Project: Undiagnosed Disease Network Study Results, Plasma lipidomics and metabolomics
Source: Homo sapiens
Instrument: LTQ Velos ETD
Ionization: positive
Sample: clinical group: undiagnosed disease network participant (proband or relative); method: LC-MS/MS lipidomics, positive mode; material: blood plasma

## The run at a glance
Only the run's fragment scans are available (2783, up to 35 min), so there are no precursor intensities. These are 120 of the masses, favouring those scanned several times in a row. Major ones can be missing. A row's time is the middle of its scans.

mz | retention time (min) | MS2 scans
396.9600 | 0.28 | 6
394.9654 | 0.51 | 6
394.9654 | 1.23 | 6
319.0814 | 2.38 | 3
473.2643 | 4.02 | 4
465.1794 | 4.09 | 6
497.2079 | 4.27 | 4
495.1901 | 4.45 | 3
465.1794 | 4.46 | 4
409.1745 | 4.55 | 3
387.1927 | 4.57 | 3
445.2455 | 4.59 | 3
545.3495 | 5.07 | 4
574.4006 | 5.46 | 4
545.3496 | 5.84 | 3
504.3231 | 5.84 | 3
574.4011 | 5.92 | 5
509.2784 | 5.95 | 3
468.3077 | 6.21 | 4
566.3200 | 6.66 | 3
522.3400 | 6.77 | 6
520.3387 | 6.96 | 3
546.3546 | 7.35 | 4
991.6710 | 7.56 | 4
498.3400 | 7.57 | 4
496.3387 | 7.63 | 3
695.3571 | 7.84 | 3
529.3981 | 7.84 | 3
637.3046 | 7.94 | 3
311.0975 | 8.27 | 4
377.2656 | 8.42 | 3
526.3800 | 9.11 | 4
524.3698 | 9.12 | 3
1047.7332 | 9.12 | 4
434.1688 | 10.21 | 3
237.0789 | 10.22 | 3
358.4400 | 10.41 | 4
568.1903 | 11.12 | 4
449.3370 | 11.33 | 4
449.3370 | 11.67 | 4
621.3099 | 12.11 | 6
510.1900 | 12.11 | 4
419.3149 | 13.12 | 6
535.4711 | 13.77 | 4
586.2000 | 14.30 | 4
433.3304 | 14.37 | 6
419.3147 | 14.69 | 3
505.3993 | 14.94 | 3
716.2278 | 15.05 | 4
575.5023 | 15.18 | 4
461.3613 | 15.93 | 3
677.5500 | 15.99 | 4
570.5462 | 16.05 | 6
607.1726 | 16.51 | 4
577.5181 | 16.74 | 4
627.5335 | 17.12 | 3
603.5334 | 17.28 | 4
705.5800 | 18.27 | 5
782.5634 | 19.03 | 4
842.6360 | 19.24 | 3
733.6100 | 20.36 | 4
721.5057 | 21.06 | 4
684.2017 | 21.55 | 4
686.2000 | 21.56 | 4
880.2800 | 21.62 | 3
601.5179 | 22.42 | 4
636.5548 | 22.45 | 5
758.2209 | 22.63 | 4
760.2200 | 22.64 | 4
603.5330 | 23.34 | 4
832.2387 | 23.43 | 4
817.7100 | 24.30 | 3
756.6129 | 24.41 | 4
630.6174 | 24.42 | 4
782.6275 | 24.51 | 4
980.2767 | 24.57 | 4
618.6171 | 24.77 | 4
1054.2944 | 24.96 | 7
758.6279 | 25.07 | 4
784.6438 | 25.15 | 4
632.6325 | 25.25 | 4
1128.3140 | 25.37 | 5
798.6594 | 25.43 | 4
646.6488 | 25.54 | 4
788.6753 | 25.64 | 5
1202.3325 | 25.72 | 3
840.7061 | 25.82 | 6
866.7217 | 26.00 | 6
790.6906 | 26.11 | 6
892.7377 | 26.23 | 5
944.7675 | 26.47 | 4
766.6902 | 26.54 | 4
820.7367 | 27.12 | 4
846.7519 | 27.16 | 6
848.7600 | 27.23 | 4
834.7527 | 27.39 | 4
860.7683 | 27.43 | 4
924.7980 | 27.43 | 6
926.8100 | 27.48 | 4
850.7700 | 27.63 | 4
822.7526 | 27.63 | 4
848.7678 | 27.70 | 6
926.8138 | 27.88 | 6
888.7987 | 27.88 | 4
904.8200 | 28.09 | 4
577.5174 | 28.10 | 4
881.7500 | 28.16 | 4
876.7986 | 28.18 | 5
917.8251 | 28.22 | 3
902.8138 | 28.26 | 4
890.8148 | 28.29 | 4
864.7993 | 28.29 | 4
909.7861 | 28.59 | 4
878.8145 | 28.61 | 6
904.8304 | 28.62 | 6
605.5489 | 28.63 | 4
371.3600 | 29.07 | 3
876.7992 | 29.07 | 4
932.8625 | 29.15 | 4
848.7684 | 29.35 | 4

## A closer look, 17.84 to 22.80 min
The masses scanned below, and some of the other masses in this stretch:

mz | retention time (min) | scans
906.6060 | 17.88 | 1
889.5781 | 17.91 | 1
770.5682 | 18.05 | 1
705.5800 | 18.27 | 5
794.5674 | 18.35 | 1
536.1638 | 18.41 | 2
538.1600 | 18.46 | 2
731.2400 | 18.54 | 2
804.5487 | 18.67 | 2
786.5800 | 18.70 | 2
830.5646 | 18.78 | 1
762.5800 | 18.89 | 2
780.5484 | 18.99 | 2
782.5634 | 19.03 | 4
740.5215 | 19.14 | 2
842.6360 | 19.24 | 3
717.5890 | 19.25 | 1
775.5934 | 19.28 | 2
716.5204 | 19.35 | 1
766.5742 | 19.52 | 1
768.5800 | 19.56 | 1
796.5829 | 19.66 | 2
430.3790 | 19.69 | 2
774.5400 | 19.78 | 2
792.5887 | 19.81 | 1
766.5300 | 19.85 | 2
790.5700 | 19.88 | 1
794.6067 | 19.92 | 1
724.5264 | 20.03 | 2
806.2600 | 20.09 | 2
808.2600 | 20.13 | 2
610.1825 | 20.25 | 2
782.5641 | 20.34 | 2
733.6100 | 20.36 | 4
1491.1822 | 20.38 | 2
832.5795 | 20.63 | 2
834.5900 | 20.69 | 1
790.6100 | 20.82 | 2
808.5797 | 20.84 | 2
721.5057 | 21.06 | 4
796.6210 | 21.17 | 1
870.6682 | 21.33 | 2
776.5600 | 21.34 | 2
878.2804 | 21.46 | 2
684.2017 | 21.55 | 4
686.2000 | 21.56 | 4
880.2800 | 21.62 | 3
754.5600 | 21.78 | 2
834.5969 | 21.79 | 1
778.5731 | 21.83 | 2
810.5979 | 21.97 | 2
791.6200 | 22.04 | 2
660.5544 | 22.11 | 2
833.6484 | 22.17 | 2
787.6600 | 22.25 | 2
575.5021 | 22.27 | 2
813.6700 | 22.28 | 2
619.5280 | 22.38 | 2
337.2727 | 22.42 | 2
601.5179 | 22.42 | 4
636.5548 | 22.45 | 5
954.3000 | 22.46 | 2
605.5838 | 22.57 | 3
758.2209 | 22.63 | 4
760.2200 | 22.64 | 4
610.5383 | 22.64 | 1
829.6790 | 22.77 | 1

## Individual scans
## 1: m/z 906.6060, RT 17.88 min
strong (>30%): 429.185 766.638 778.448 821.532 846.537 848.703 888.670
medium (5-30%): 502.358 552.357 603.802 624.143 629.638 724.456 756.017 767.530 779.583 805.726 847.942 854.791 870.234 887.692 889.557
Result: Best ion formula, uncertain: C47H89NO13P+. Another ion of the same compound would help confirm this.

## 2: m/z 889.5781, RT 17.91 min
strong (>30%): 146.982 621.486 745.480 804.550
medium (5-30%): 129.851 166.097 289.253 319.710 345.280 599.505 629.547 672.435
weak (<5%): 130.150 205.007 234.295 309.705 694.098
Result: Likely the lipid PI 38:3 (C47H85O13P, [M+H]+). This scan alone may not settle the call.
Peak assignments: 289.253 C20H33O+; 599.505 C39H67O4+; 621.486 C34H70O7P+; 804.550 C43H81O11P+•

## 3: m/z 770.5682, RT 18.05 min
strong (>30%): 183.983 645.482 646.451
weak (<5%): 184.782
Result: Best ion formula, uncertain: C43H81NO8P+. This scan alone may not settle the call.

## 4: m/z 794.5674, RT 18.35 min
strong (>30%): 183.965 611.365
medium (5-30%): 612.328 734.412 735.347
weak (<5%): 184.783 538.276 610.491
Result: Best ion formula, uncertain: C45H81NO8P+. This scan alone may not settle the call.

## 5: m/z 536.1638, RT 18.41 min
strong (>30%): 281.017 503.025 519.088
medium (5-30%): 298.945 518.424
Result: Likely siloxane background ion. This scan alone may not settle the call.

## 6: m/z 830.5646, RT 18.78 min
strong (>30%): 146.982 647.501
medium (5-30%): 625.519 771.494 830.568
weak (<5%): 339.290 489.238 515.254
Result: C46H82NNaO8P+; most likely C46H82NO8P as [M+Na]+. No structure assigned. Likely class: Glycerophospholipids.
Peak assignments: 146.982 C2H5NaO4P+; 625.519 C41H69O4+; 771.494 C43H73NaO8P+ loss of C3H9N; 830.568 C46H82NNaO8P+ (precursor)

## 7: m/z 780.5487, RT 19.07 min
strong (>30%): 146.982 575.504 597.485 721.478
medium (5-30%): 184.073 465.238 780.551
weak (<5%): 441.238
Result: C42H80NNaO8P+; most likely C42H80NO8P as [M+Na]+. No structure assigned. Likely class: Glycerophospholipids.
Peak assignments: 146.982 C2H5NaO4P+; 465.238 C23H39NaO6P+; 575.504 C37H67O4+; 721.478 C39H71NaO8P+ loss of C3H9N; 780.551 C42H80NNaO8P+ (precursor)

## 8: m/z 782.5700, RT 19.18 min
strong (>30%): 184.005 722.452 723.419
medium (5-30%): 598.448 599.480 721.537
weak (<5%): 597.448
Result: Best ion formula, uncertain: C44H81NO8P+. This scan alone may not settle the call. Some main peaks are unassigned, so the spectrum may be mixed.

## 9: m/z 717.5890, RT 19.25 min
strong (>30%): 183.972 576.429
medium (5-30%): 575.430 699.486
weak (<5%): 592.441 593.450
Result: Best ion formula, uncertain: C40H82N2O6P+. This scan alone may not settle the call. Some main peaks are unassigned, so the spectrum may be mixed.

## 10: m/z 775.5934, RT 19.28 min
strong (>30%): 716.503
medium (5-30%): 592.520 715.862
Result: Best ion formula, uncertain: C42H84N2O8P+. This scan alone may not settle the call.

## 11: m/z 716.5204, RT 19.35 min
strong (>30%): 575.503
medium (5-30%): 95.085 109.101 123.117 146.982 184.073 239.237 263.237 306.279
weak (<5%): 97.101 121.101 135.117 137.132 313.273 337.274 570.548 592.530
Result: Composition C39H75NO8P+; not identified further. Likely class: Glycerophospholipids.
Peak assignments: 95.085 C7H11+; 109.101 C8H13+; 123.117 C9H15+; 184.073 C5H15NO4P+; 239.237 C16H31O+; 263.237 C18H31O+; 306.279 C20H36NO+; 575.503 C37H67O4+

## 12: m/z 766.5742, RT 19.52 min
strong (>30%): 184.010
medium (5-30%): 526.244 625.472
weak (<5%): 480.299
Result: Best ion formula, uncertain: C44H81NO7P+. This scan alone may not settle the call. Some main peaks are unassigned, so the spectrum may be mixed.

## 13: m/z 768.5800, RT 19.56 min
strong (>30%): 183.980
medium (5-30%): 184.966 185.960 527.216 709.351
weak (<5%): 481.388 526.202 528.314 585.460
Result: Best ion formula, uncertain: C44H81NO7P+. The selected precursor is its M+2 isotope peak.

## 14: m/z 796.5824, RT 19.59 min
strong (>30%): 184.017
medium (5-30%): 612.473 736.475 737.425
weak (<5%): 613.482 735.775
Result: Best ion formula, uncertain: C45H83NO8P+. This scan alone may not settle the call.

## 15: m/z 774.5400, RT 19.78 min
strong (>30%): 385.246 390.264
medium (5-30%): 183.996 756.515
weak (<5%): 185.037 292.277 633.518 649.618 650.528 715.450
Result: Best ion formula, uncertain: C45H77NO7P+. This scan alone may not settle the call.
Peak assignments: 390.264 C23H36NO4+; 650.528 C39H73NO4P+

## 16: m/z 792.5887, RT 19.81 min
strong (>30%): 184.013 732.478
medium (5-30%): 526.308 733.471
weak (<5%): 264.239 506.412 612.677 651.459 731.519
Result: Best ion formula, uncertain: C46H83NO7P+. This scan alone may not settle the call.

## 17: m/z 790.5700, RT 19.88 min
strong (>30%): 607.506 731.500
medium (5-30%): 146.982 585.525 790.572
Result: C44H82NNaO7P+; most likely C44H82NO7P as [M+Na]+. No structure assigned. Likely class: Glycerophospholipids.
Peak assignments: 146.982 C2H5NaO4P+; 585.525 C39H69O3+; 731.500 C41H73NaO7P+ loss of C3H9N; 790.572 C44H82NNaO7P+ (precursor)

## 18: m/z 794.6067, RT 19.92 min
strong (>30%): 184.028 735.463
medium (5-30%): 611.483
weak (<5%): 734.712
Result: Tentatively the lipid PC 38:3 (C46H86NO8P, [M+H-H2O]+). This scan alone may not settle the call.
Peak assignments: 184.028 C8H9O3P+•

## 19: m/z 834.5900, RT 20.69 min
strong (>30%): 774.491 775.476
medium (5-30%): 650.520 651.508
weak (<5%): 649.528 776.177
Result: Best ion formula, uncertain: C46H84NNaO8P+. The selected precursor is its M+2 isotope peak.

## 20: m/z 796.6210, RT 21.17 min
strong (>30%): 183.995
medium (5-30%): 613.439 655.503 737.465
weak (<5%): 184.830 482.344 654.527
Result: Best ion formula, uncertain: C46H87NO7P+. This scan alone may not settle the call.
Peak assignments: 655.503 C38H72O6P+

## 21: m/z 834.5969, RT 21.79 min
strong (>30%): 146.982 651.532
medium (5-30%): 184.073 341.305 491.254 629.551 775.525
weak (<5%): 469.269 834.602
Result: Best ion formula, uncertain: C46H86NNaO8P+. Likely class: Glycerophospholipids.
Peak assignments: 146.982 C2H5NaO4P+; 341.305 C21H41O3+; 491.254 C25H41NaO6P+; 629.551 C41H73O4+; 775.525 C43H77NaO8P+ loss of C3H9N; 834.602 C46H86NNaO8P+ (precursor)

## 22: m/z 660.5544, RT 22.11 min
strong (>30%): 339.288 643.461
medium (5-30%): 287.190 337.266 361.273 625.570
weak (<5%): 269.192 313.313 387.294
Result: Composition C41H74NO5+; not identified further. This scan alone may not settle the call. Some main peaks are unassigned, so the spectrum may be mixed.

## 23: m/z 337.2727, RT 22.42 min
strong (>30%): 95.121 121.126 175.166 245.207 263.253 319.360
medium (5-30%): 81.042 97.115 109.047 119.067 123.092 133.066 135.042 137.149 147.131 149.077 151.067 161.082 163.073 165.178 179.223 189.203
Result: Composition C21H37O3+; not identified further. This scan alone may not settle the call. Some main peaks are unassigned, so the spectrum may be mixed.

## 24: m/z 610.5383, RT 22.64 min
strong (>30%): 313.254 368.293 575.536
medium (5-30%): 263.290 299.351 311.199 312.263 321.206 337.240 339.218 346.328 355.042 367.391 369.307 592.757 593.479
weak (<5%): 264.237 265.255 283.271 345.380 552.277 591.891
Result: Best ion formula, uncertain: C37H72NO5+. This scan alone may not settle the call.

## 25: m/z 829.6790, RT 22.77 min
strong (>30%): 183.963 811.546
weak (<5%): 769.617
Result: Best ion formula, uncertain: C47H94N2O7P+. This scan alone may not settle the call.

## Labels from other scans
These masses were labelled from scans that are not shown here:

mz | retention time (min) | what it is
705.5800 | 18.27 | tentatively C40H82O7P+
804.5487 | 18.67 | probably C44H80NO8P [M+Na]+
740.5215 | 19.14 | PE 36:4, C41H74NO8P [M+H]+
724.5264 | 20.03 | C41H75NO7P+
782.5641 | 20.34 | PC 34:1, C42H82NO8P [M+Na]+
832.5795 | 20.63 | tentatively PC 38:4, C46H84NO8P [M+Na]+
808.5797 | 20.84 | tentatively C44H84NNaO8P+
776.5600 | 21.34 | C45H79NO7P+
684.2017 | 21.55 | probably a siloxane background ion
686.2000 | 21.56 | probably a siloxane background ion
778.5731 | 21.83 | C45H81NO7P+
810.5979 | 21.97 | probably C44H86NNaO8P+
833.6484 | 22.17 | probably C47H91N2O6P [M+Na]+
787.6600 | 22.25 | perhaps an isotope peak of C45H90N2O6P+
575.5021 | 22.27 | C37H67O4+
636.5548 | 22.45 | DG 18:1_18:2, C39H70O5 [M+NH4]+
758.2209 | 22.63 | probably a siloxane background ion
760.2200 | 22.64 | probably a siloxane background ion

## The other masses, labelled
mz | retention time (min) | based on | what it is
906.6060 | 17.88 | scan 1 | tentatively C47H89NO13P+
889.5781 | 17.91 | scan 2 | likely PI 38:3, C47H85O13P [M+H]+
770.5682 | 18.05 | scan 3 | tentatively C43H81NO8P+
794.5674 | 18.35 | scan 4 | tentatively C45H81NO8P+
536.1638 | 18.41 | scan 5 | probably a siloxane background ion
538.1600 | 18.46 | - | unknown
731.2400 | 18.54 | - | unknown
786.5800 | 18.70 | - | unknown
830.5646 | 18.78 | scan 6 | probably C46H82NO8P [M+Na]+
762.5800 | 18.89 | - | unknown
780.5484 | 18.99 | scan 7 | probably C42H80NO8P [M+Na]+
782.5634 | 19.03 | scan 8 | tentatively C44H81NO8P+ (the spectrum may be mixed)
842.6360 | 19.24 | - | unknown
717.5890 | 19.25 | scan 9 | tentatively C40H82N2O6P+ (the spectrum may be mixed)
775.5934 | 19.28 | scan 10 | tentatively C42H84N2O8P+
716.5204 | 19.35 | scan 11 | C39H75NO8P+
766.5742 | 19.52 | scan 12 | tentatively C44H81NO7P+ (the spectrum may be mixed)
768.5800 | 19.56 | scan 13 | perhaps an isotope peak of C44H81NO7P+
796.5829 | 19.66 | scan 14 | tentatively C45H83NO8P+
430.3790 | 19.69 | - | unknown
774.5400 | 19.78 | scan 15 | tentatively C45H77NO7P+
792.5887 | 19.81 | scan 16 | tentatively C46H83NO7P+
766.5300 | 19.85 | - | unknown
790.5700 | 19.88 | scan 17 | probably C44H82NO7P [M+Na]+
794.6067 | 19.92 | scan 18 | tentatively PC 38:3, C46H86NO8P [M+H-H2O]+
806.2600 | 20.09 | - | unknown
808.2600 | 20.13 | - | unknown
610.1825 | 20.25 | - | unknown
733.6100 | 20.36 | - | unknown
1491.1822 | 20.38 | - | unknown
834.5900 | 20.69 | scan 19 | perhaps an isotope peak of C46H84NNaO8P+
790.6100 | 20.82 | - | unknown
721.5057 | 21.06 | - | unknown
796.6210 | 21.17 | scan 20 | tentatively C46H87NO7P+
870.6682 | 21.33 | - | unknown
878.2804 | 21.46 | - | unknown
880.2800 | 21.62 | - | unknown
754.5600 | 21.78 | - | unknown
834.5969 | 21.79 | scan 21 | tentatively C46H86NNaO8P+
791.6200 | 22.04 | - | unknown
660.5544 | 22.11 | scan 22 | probably C41H74NO5+ (the spectrum may be mixed)
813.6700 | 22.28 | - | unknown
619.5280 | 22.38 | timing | probably [M+H]+ of the molecule that gives 636.5548 (DG 18:1_18:2)
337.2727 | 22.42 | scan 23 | probably C21H37O3+ (the spectrum may be mixed)
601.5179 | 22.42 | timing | probably [M+H-H2O]+ of the molecule that gives 636.5548 (DG 18:1_18:2)
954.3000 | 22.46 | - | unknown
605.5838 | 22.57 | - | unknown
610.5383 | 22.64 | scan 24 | tentatively C37H72NO5+
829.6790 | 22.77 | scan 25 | tentatively C47H94N2O7P+

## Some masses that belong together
- At 22.45 min, 3 masses probably come from one molecule, DG 18:1_18:2 (C39H70O5): 636.5548 [M+NH4]+, 619.5280 [M+H]+ and 601.5179 [M+H-H2O]+.